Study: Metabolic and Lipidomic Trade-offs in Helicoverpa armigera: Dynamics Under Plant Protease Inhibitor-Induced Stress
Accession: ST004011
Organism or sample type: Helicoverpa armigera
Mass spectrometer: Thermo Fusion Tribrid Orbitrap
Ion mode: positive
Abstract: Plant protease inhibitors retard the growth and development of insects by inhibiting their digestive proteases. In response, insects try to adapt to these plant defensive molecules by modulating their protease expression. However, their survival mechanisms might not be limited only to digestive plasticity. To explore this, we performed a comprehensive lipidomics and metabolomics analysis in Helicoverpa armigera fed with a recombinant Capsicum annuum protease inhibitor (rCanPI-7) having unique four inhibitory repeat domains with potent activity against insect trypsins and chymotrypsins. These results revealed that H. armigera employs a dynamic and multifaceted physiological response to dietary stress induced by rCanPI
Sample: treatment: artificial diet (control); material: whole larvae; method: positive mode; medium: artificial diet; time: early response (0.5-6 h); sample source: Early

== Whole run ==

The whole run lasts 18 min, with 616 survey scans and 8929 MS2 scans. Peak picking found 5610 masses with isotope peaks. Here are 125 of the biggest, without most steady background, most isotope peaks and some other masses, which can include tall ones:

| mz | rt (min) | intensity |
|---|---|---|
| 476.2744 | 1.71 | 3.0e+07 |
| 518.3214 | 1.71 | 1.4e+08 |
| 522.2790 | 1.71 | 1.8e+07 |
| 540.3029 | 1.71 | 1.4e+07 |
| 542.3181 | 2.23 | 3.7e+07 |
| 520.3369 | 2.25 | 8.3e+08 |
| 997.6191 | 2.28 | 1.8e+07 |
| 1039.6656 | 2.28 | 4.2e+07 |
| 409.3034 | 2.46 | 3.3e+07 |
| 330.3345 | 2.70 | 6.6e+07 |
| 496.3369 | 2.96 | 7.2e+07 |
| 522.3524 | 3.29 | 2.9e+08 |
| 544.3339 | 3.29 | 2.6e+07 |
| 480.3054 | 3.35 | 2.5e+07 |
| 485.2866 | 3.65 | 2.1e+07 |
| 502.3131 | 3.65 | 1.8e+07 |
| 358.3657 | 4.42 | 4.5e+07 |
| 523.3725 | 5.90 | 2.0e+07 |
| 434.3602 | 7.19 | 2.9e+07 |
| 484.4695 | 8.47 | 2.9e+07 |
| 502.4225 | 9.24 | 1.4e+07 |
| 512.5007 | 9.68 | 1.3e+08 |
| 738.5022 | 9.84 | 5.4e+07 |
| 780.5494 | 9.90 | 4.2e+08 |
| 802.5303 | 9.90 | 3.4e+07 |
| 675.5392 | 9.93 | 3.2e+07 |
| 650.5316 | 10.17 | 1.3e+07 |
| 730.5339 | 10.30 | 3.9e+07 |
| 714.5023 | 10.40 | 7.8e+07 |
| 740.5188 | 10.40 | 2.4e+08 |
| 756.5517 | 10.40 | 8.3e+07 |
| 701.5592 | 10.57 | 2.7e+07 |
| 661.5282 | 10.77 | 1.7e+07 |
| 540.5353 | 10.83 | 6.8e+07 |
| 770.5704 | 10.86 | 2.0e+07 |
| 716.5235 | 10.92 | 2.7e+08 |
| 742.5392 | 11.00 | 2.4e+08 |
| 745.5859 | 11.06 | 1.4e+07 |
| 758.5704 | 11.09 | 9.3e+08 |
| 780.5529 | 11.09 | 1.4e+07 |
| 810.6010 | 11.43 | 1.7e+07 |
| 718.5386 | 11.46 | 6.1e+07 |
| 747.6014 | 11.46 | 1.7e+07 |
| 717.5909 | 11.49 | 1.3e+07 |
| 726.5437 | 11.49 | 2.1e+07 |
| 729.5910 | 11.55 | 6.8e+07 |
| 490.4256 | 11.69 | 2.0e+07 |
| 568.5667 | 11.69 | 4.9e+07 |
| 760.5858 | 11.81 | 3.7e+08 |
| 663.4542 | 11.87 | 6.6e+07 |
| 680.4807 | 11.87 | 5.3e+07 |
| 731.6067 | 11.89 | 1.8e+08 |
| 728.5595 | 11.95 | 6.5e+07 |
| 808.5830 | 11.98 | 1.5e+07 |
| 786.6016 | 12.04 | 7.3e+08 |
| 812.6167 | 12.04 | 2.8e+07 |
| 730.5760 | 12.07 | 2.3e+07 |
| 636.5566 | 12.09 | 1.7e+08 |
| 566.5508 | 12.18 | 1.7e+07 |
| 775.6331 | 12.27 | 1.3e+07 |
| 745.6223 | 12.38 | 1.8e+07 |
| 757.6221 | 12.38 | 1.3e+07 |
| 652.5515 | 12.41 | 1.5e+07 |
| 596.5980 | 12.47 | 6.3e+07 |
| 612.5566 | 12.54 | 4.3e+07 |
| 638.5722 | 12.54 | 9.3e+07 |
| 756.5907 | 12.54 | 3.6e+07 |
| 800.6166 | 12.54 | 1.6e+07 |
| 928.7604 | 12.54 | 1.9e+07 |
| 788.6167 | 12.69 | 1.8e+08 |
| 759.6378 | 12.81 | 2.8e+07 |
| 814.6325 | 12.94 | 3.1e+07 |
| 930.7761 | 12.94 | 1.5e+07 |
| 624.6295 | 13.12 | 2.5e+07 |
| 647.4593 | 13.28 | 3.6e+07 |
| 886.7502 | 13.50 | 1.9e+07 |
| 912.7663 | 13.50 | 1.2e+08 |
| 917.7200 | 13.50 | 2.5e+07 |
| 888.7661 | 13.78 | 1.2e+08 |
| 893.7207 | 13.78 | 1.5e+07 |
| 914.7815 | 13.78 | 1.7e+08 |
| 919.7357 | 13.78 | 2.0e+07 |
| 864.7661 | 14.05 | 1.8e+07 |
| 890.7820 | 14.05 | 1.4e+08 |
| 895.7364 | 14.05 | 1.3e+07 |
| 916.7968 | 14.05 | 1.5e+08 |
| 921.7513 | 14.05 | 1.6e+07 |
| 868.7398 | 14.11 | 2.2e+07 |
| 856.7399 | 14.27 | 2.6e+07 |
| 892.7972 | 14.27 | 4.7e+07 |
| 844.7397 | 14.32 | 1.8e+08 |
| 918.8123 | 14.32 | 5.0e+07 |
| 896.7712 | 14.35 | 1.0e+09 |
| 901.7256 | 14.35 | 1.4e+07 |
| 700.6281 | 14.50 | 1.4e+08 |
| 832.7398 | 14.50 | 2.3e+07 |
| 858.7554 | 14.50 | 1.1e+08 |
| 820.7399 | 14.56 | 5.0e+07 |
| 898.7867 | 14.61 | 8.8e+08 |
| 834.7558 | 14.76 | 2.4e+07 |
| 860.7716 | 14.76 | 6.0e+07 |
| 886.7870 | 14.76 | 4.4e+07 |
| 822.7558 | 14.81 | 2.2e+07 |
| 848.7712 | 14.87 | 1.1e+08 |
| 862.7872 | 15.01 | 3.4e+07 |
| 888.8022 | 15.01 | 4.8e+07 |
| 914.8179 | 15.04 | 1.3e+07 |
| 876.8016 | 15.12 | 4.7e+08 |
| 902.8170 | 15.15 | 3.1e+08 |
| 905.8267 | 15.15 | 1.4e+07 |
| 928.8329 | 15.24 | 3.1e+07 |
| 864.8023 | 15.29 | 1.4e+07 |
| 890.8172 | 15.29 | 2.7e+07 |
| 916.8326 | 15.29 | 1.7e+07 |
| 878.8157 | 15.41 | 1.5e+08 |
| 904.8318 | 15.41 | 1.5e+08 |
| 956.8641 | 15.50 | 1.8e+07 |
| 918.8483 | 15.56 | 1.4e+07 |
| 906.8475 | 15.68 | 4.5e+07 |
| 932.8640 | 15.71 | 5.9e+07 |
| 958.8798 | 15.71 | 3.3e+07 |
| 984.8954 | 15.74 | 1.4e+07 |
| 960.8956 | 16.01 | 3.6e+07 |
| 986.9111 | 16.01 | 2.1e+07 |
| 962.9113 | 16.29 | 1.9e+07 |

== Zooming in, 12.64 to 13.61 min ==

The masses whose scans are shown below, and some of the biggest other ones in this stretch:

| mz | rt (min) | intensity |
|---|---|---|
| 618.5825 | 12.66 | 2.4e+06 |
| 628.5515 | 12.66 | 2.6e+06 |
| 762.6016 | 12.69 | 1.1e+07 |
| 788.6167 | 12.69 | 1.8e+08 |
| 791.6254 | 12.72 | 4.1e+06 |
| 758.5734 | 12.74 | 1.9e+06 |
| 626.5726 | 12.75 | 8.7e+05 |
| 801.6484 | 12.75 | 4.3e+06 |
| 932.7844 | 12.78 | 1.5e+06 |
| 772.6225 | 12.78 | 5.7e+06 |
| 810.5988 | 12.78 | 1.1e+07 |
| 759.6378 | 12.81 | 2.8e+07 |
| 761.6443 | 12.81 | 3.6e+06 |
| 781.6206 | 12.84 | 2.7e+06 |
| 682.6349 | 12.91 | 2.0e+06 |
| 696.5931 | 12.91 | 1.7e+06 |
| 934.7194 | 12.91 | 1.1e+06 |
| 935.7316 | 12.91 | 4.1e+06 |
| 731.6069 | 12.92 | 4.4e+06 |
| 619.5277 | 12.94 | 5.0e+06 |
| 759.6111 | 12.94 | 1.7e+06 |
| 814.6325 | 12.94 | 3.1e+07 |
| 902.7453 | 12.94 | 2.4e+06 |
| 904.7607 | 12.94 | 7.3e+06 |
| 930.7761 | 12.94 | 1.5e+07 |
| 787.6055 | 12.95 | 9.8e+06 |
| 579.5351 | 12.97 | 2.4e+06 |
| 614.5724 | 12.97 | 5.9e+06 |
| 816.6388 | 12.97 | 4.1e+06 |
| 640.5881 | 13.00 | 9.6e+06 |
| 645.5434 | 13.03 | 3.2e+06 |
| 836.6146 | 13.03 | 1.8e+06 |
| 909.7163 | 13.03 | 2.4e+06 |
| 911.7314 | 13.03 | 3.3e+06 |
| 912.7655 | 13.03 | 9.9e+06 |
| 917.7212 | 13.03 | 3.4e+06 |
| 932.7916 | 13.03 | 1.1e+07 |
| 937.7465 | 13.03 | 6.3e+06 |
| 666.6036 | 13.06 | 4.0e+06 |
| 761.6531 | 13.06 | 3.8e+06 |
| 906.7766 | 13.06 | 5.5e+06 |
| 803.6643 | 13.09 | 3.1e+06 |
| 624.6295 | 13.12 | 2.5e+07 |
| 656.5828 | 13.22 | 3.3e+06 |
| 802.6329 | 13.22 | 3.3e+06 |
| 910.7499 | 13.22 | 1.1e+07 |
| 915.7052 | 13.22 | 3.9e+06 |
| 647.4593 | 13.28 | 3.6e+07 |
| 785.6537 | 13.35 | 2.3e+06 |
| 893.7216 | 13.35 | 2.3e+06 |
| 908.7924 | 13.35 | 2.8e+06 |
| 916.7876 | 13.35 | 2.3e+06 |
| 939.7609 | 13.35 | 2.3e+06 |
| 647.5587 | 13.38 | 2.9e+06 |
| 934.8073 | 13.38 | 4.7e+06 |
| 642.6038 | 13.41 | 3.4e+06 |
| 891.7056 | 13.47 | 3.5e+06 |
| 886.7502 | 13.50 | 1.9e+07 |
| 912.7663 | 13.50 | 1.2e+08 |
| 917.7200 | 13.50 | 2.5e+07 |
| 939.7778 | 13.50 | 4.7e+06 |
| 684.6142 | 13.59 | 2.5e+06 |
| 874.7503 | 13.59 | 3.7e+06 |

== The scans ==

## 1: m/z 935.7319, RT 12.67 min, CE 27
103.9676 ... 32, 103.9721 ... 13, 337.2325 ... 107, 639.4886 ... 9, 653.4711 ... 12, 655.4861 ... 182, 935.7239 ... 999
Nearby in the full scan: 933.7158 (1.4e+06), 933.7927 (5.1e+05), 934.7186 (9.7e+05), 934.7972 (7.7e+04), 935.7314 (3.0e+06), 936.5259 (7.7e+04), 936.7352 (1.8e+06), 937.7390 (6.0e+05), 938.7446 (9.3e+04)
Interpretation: Best ion formula, uncertain: C57H100NaO8+.
Peak assignments: m/z 935.7239 C57H100NaO8+ (precursor); m/z 639.4886 C39H68NaO5+

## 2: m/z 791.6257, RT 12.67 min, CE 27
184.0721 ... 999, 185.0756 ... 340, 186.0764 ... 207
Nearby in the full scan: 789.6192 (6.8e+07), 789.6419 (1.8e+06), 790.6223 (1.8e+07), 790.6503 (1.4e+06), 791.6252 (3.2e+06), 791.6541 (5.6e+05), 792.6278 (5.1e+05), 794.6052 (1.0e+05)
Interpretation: Best ion formula, uncertain: C43H88N2O8P+. Another ion of the same compound would help confirm this.
Peak assignments: m/z 184.0721 C5H15NO4P+

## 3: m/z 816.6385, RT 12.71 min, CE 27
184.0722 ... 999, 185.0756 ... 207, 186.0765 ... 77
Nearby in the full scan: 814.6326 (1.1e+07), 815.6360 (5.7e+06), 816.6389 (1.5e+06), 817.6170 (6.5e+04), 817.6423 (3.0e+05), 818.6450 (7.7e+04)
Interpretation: Probably PC 38:2, C46H88NO8P, as [M+H]+. What was isolated is the M+2 isotope of that ion.

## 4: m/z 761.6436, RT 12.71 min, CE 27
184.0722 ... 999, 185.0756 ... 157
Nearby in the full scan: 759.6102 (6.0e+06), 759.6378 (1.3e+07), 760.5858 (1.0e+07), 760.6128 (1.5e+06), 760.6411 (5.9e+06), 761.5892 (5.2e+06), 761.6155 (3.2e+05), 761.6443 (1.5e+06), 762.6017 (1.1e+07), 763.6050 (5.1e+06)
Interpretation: [M+H]+ of SM 38:1;O2, C43H87N2O6P. What was isolated is the M+2 isotope of that ion. The spectrum may be mixed.

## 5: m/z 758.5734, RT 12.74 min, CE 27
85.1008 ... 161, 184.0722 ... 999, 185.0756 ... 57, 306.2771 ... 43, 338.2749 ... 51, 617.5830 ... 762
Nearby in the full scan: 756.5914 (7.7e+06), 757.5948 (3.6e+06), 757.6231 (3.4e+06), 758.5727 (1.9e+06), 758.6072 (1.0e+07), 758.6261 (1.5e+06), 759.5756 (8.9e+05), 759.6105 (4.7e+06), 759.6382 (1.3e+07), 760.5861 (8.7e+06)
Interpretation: Ion C42H81NO8P+, likely [M+H]+ of C42H80NO8P; structure open. Class: Glycerophospholipids. The spectrum may be mixed.
Peak assignments: m/z 617.5830 C41H77O3+; m/z 306.2771 C20H36NO+; m/z 184.0722 C5H15NO4P+; m/z 85.1008 C6H13+

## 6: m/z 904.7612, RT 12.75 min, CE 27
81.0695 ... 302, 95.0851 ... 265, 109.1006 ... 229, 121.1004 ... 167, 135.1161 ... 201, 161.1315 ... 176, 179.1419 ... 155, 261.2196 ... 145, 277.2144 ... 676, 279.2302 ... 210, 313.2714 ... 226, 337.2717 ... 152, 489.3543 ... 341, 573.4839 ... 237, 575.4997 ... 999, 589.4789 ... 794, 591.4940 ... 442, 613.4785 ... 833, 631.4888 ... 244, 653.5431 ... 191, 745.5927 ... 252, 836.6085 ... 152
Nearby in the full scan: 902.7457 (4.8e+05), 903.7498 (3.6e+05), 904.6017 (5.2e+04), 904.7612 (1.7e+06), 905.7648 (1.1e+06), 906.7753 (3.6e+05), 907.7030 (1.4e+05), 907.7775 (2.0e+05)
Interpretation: Best ion formula, uncertain: C55H102NO8+.
Peak assignments: m/z 745.5927 C46H81O7+; m/z 631.4888 C39H67O6+; m/z 591.4940 C37H67O5+; m/z 589.4789 C37H65O5+; m/z 575.4997 C37H67O4+; m/z 573.4839 C37H65O4+; m/z 489.3543 C30H49O5+; m/z 337.2717 C21H37O3+; m/z 313.2714 C19H37O3+; m/z 279.2302 C18H31O2+; m/z 277.2144 C18H29O2+; m/z 261.2196 C18H29O+; m/z 179.1419 C12H19O+; m/z 161.1315 C12H17+; m/z 135.1161 C10H15+; m/z 121.1004 C9H13+; m/z 109.1006 C8H13+; m/z 95.0851 C7H11+; m/z 81.0695 C6H9+

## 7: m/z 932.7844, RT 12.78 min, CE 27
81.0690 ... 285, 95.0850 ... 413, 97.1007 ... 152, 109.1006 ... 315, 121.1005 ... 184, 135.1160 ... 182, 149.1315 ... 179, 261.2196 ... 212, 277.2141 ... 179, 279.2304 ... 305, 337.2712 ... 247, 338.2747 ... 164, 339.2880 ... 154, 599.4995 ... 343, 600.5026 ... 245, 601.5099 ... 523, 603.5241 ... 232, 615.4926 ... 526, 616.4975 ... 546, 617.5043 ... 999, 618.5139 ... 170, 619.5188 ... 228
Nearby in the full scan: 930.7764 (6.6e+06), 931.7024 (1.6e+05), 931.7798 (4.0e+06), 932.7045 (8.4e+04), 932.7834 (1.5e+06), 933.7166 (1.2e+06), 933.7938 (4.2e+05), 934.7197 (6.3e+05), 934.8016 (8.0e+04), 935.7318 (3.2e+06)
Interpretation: Ion formula C57H106NO8+; adduct and structure open. Class: Glycerolipids. A better scan would help confirm this.
Peak assignments: m/z 615.4926 C39H67O5+; m/z 599.4995 C39H67O4+; m/z 339.2880 C21H39O3+; m/z 337.2712 C21H37O3+; m/z 279.2304 C18H31O2+; m/z 277.2141 C18H29O2+; m/z 261.2196 C18H29O+; m/z 149.1315 C11H17+; m/z 135.1160 C10H15+; m/z 121.1005 C9H13+; m/z 109.1006 C8H13+; m/z 97.1007 C7H13+; m/z 95.0850 C7H11+; m/z 81.0690 C6H9+

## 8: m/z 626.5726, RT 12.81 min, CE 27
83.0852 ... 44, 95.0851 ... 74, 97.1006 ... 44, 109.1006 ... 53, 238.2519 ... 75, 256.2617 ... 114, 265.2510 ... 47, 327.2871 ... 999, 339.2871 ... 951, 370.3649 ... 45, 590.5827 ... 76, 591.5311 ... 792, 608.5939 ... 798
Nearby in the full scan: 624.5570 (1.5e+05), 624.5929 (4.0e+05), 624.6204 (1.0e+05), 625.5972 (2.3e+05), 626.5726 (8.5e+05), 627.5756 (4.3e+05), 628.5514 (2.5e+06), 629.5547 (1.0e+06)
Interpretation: diacylglycerol; DG 17:0_18:1; C38H72O5; [M+NH4]+. Double-bond positions are not determined.
Peak assignments: m/z 591.5311 C38H71O4+ (loss of H2O + NH3); m/z 370.3649 C23H48NO2+; m/z 339.2871 C21H39O3+; m/z 327.2871 C20H39O3+; m/z 265.2510 C18H33O+; m/z 256.2617 C16H34NO+; m/z 238.2519 C16H32N+; m/z 109.1006 C8H13+; m/z 97.1006 C7H13+; m/z 95.0851 C7H11+; m/z 83.0852 C6H11+

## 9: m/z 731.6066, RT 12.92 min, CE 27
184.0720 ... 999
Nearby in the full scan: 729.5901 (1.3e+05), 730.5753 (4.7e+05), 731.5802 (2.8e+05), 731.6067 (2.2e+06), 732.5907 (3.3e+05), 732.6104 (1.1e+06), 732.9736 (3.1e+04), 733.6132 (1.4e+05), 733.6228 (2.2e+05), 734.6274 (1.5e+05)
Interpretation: Lipid: SM 36:1;O2 (C41H83N2O6P, [M+H]+).
Peak assignments: m/z 184.0720 C5H15NO4P+

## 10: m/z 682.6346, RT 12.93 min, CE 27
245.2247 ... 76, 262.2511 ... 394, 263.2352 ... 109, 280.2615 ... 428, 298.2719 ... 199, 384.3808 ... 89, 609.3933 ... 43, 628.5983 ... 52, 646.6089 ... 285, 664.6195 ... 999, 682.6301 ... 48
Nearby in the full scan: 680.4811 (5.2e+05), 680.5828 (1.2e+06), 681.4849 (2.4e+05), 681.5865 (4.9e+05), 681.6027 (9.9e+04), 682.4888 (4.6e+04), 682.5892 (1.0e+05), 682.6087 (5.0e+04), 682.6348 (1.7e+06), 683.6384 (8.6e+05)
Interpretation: Ion C42H84NO5+, likely [M+H]+ of C42H83NO5; structure open.
Peak assignments: m/z 682.6301 C42H84NO5+ (precursor); m/z 664.6195 C42H82NO4+ (loss of H2O); m/z 646.6089 C42H80NO3+ (loss of 2 H2O); m/z 628.5983 C42H78NO2+ (loss of 3 H2O); m/z 384.3808 C24H50NO2+; m/z 298.2719 C18H36NO2+; m/z 280.2615 C18H34NO+; m/z 263.2352 C18H31O+; m/z 262.2511 C18H32N+; m/z 245.2247 C18H29+

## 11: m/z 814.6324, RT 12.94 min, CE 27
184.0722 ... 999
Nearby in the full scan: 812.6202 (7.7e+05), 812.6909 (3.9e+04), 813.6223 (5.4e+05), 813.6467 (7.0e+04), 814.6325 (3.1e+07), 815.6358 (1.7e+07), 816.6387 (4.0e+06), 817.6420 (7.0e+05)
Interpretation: Ion C46H89NO8P+, likely [M+H]+ of C46H88NO8P; structure open. Class: Glycerophospholipids.
Peak assignments: m/z 184.0722 C5H15NO4P+

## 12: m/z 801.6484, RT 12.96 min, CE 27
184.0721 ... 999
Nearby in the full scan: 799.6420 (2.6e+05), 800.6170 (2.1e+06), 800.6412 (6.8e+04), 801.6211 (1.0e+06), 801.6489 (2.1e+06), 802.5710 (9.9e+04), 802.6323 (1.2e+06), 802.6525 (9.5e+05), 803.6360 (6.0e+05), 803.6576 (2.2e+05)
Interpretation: Best ion formula, uncertain: C45H90N2O7P+. Another ion of the same compound would help confirm this.
Peak assignments: m/z 184.0721 C5H15NO4P+

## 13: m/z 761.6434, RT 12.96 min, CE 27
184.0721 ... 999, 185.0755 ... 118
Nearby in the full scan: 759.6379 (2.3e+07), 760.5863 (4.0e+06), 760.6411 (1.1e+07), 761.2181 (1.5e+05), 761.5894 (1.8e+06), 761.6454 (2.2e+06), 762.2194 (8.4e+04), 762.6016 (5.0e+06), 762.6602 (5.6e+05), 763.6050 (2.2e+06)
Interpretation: Probably SM 38:1;O2, C43H87N2O6P, as [M+H]+. What was isolated is the M+2 isotope of that ion.

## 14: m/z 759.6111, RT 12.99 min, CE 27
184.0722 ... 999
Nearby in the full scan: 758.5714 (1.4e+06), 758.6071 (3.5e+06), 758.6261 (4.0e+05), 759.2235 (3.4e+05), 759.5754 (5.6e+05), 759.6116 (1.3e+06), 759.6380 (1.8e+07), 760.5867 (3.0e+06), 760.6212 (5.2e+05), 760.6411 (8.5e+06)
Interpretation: Probably PE O-38:2, C43H84NO7P, as [M+H]+. What was isolated is the M+1 isotope of that ion. The spectrum may be mixed.

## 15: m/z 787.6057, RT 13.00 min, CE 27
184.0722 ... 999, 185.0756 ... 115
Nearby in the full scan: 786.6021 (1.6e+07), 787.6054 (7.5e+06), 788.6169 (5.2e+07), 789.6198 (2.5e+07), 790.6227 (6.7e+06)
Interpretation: Best ion formula, uncertain: C44H85NO8P+. What was isolated is the M+1 isotope of that ion.

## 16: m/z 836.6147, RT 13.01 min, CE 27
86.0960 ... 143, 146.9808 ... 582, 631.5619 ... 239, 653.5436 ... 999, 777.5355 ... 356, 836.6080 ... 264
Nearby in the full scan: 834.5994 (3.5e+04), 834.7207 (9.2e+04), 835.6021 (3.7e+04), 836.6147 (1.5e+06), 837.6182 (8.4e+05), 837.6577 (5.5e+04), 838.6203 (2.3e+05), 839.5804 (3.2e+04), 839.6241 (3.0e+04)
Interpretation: Comes out with scan 11, and the two masses fit one molecule, C46H88NO8P, as [M+H]+ there and [M+Na]+ here. Probably PC 38:2, C46H88NO8P, as [M+Na]+. Another ion of the same compound would help confirm this.
Peak assignments: m/z 836.6080 C46H88NNaO8P+ (precursor); m/z 777.5355 C43H79NaO8P+ (loss of C3H9N); m/z 146.9808 C2H5NaO4P+; m/z 86.0960 C5H12N+

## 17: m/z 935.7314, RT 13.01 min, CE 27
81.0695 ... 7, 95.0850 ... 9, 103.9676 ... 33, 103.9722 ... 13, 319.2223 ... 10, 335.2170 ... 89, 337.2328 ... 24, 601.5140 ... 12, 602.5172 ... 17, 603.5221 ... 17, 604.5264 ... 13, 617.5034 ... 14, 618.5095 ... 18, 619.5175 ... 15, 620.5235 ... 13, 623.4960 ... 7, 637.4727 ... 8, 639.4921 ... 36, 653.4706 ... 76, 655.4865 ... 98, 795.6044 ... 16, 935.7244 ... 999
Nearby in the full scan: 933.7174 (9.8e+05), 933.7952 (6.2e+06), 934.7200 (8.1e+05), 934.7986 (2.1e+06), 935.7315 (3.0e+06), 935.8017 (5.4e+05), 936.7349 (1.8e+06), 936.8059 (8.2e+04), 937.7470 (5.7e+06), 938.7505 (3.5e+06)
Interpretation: Best ion formula, uncertain: C57H100NaO8+.
Peak assignments: m/z 935.7244 C57H100NaO8+ (precursor); m/z 637.4727 C39H66NaO5+; m/z 617.5034 C37H70NaO5+; m/z 95.0850 C7H11+; m/z 81.0695 C6H9+

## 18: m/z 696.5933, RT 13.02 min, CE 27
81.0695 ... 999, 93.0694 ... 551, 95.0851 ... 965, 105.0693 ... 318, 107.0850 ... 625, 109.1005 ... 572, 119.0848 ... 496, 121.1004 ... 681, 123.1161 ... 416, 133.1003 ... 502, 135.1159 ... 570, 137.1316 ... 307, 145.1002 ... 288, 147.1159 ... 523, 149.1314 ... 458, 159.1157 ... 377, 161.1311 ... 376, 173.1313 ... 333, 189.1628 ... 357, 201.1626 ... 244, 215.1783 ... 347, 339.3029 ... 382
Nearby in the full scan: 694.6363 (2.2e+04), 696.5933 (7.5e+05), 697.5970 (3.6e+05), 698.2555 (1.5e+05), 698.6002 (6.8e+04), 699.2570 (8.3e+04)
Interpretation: Ranked ion formulas (unconfirmed): C45H78NO4+ 0.55. Top candidate: [M+NH4]+ of C45H74O4. If C45H78NO4+: assigned ions: 339.3029 C25H39+, 215.1783 C16H23+, 201.1626 C15H21+, 189.1628 C14H21+, 173.1313 C13H17+, 161.1311 C12H17+, 159.1157 C12H15+, 149.1314 C11H17+, 147.1159 C11H15+, 145.1002 C11H13+, 137.1316 C10H17+, 135.1159 C10H15+, 133.1003 C10H13+, 123.1161 C9H15+, 121.1004 C9H13+, 119.0848 C9H11+, 109.1005 C8H13+, 107.0850 C8H11+, 105.0693 C8H9+, 95.0851 C7H11+, 93.0694 C7H9+, 81.0695 C6H9+.

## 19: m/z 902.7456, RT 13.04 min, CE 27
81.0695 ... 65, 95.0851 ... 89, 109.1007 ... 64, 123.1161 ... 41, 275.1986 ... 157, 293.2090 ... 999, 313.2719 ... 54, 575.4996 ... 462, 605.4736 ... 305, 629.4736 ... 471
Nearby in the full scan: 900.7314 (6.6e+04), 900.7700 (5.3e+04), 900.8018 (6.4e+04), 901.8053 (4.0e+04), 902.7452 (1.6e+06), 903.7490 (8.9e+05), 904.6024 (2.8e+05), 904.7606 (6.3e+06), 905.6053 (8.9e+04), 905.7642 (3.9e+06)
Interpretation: Best ion formula, uncertain: C55H100NO8+.
Peak assignments: m/z 629.4736 C39H65O6+; m/z 605.4736 C37H65O6+; m/z 575.4996 C37H67O4+; m/z 313.2719 C19H37O3+; m/z 293.2090 C18H29O3+; m/z 275.1986 C18H27O2+; m/z 123.1161 C9H15+; m/z 109.1007 C8H13+; m/z 95.0851 C7H11+; m/z 81.0695 C6H9+

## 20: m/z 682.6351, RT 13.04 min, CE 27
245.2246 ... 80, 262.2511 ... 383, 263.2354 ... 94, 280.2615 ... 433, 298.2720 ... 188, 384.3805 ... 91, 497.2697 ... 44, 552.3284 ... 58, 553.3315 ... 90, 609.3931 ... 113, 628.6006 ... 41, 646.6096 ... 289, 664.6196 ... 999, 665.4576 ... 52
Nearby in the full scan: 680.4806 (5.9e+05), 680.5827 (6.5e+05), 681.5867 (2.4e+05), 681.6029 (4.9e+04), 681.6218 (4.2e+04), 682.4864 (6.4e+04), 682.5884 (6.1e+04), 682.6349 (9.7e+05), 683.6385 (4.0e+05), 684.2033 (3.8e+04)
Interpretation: Ion C42H84NO5+, likely [M+H]+ of C42H83NO5; structure open.
Peak assignments: m/z 664.6196 C42H82NO4+ (loss of H2O); m/z 646.6096 C42H80NO3+ (loss of 2 H2O); m/z 628.6006 C42H78NO2+ (loss of 3 H2O); m/z 384.3805 C24H50NO2+; m/z 298.2720 C18H36NO2+; m/z 280.2615 C18H34NO+; m/z 263.2354 C18H31O+; m/z 262.2511 C18H32N+; m/z 245.2246 C18H29+

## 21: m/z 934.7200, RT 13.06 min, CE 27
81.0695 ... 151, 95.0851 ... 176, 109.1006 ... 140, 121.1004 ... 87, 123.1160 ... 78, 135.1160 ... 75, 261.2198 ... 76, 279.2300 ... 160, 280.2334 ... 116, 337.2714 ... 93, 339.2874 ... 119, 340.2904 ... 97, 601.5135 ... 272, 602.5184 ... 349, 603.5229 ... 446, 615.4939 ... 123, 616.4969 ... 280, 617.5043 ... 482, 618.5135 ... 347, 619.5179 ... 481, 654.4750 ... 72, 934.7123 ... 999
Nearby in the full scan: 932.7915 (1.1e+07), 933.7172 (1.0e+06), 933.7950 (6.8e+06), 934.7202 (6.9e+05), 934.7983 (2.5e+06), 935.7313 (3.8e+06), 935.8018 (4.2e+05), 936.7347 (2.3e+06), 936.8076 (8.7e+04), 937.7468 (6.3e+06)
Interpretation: Best ion formula, uncertain: C57H98NaO8+. The spectrum may be mixed.

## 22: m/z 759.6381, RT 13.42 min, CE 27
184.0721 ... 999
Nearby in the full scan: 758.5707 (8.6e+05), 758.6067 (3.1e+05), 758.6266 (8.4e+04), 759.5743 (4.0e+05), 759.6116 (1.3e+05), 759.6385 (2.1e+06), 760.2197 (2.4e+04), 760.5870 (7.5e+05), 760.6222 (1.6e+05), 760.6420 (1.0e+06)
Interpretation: [M+H]+ of SM 38:1;O2, C43H87N2O6P.
Peak assignments: m/z 184.0721 C5H15NO4P+

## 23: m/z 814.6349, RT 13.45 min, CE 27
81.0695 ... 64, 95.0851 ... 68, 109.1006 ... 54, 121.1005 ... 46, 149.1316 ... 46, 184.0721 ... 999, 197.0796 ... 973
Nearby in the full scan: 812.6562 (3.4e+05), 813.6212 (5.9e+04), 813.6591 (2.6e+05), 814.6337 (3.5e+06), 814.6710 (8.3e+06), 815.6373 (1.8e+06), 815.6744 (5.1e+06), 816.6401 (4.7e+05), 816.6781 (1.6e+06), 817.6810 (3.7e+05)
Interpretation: This mass peaks at the same time as that of scan 16, and together they fit one molecule, C46H88NO8P, as [M+Na]+ there and [M+H]+ here. So this ion is probably C46H89NO8P+.
Peak assignments: m/z 197.0796 C10H13O4+; m/z 184.0721 C5H15NO4P+; m/z 149.1316 C11H17+; m/z 121.1005 C9H13+; m/z 109.1006 C8H13+; m/z 95.0851 C7H11+; m/z 81.0695 C6H9+

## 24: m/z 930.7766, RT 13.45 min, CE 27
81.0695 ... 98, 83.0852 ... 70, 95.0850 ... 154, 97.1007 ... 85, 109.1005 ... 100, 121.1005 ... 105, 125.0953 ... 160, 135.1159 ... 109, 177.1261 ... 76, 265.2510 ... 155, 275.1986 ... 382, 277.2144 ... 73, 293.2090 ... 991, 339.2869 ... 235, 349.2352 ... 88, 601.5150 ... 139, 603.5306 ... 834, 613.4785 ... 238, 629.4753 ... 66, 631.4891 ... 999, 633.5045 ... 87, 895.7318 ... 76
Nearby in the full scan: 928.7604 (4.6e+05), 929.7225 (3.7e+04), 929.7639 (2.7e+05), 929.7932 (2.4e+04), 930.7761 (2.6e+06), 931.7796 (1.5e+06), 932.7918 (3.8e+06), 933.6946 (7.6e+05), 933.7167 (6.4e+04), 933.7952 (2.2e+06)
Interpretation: C57H100O8, [M+NH4]+: TG 54:5;O2 or an isomer (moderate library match). (triacylglycerol).
Peak assignments: m/z 895.7318 C57H99O7+ (loss of H2O + NH3); m/z 631.4891 C39H67O6+; m/z 603.5306 C39H71O4+; m/z 601.5150 C39H69O4+; m/z 339.2869 C21H39O3+; m/z 293.2090 C18H29O3+; m/z 265.2510 C18H33O+

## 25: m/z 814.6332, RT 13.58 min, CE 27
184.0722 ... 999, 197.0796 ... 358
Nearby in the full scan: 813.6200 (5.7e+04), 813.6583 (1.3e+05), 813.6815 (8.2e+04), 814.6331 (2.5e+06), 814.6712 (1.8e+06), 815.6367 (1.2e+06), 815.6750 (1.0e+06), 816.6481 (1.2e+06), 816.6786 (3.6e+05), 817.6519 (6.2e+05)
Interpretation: This mass peaks at the same time as that of scan 16, and together they fit one molecule, C46H88NO8P, as [M+Na]+ there and [M+H]+ here. Fragments are those of a phosphatidylcholine. Mass fits PC 38:2, C46H88NO8P, as [M+H]+. Sum composition; the individual chains are not resolved.
Peak assignments: m/z 197.0796 C10H13O4+; m/z 184.0722 C5H15NO4P+

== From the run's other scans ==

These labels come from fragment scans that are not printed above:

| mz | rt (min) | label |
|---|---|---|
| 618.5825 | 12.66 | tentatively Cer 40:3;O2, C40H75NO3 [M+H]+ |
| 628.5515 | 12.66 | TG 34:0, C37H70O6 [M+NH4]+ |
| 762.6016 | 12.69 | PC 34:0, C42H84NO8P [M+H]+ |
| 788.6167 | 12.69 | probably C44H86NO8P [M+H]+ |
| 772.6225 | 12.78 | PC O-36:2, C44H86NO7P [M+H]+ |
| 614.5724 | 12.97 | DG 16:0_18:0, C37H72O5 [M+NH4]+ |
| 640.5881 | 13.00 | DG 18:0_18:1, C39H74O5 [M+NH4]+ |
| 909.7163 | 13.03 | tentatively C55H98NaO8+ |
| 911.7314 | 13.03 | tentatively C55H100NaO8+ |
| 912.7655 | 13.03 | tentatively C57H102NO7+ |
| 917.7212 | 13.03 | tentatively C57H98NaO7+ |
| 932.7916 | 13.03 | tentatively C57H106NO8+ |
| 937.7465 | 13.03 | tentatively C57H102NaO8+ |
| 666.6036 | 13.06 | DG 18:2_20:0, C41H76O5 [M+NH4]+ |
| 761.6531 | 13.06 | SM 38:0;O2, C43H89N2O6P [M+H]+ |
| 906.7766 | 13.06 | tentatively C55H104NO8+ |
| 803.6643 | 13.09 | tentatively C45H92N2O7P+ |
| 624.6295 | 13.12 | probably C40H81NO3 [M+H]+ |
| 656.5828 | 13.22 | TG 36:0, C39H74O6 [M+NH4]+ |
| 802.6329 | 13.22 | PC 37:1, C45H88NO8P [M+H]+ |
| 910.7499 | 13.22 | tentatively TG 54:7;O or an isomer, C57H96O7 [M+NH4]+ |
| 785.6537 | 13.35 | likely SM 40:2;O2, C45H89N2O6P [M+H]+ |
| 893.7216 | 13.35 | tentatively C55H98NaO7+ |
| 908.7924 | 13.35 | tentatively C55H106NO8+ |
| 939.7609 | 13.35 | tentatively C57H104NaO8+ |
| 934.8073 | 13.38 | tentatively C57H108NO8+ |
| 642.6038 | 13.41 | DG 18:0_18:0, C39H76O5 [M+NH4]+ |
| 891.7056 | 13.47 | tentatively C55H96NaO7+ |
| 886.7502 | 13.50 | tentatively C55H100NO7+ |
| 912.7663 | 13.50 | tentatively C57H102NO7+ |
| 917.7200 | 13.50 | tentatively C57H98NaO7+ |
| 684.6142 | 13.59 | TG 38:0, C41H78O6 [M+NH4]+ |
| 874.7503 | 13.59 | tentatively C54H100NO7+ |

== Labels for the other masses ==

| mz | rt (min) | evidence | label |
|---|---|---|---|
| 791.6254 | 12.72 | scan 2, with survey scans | probably an isotope peak of 788.6167, and not the ion that its scan alone suggests |
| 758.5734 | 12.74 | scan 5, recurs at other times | probably C42H80NO8P [M+H]+ (the spectrum may be mixed) (perhaps background, or a peak's tail) |
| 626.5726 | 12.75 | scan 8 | DG 17:0_18:1, C38H72O5 [M+NH4]+ |
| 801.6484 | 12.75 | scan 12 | tentatively C45H90N2O7P+ |
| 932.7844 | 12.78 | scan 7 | probably C57H106NO8+ |
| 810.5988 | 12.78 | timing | probably [M+Na]+ of the molecule that gives 788.6167 (C44H86NO8P) |
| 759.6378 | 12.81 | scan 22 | SM 38:1;O2, C43H87N2O6P [M+H]+ |
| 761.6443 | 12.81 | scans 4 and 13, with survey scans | probably an isotope peak of 759.6378 |
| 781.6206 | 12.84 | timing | probably [M+Na]+ of the molecule that gives 759.6378 (SM 38:1;O2) |
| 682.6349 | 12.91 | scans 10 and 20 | probably C42H83NO5 [M+H]+ |
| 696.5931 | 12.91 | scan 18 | unknown |
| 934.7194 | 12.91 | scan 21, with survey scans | probably an isotope peak of 933.7164 |
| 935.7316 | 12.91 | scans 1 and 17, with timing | probably [M+Na]+ of the molecule that gives 930.7761 (tentatively TG 54:5;O2 or an isomer) |
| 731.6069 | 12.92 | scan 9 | SM 36:1;O2, C41H83N2O6P [M+H]+ |
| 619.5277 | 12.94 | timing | probably [M+Na]+ of the molecule that gives 614.5724 (DG 16:0_18:0) |
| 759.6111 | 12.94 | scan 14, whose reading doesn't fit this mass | unknown |
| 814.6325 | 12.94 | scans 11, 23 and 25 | PC 38:2, C46H88NO8P [M+H]+ |
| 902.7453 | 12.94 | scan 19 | tentatively C55H100NO8+ |
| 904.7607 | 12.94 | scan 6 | tentatively C55H102NO8+ |
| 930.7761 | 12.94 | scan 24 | tentatively TG 54:5;O2 or an isomer, C57H100O8 [M+NH4]+ |
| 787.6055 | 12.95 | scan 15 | perhaps an isotope peak of C44H85NO8P+ |
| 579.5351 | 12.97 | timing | probably [M+H-H2O]+ of the molecule that gives 614.5724 (DG 16:0_18:0) |
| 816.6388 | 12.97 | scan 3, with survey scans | probably an isotope peak of 814.6325 |
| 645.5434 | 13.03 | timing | probably [M+Na]+ of the molecule that gives 640.5881 (DG 18:0_18:1) |
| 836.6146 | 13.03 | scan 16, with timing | probably [M+Na]+ of the molecule that gives 814.6325 (PC 38:2) |
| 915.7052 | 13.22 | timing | probably [M+Na]+ of the molecule that gives 910.7499 (tentatively TG 54:7;O or an isomer) |
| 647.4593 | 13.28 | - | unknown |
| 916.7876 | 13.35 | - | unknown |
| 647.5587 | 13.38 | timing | probably [M+Na]+ of the molecule that gives 642.6038 (DG 18:0_18:0) |
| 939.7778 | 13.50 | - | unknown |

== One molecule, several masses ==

- At 12.69 min, 2 masses probably come from one molecule, C44H86NO8P: 788.6167 [M+H]+ and 810.5988 [M+Na]+.
- At 12.81 min, 2 masses probably come from one molecule, SM 38:1;O2 (C43H87N2O6P): 759.6378 [M+H]+ and 781.6206 [M+Na]+.
- At 12.94 min, 2 masses probably come from one molecule, PC 38:2 (C46H88NO8P): 814.6325 [M+H]+ and 836.6146 [M+Na]+.
- At 12.94 min, 2 masses probably come from one molecule, tentatively TG 54:5;O2 or an isomer (C57H100O8): 930.7761 [M+NH4]+ and 935.7316 [M+Na]+.
- At 12.97 min, 3 masses probably come from one molecule, DG 16:0_18:0 (C37H72O5): 614.5724 [M+NH4]+, 619.5277 [M+Na]+ and 579.5351 [M+H-H2O]+.
- At 13.00 min, 2 masses probably come from one molecule, DG 18:0_18:1 (C39H74O5): 640.5881 [M+NH4]+ and 645.5434 [M+Na]+.
- At 13.22 min, 2 masses probably come from one molecule, tentatively TG 54:7;O or an isomer (C57H96O7): 910.7499 [M+NH4]+ and 915.7052 [M+Na]+.
- At 13.41 min, 2 masses probably come from one molecule, DG 18:0_18:0 (C39H76O5): 642.6038 [M+NH4]+ and 647.5587 [M+Na]+.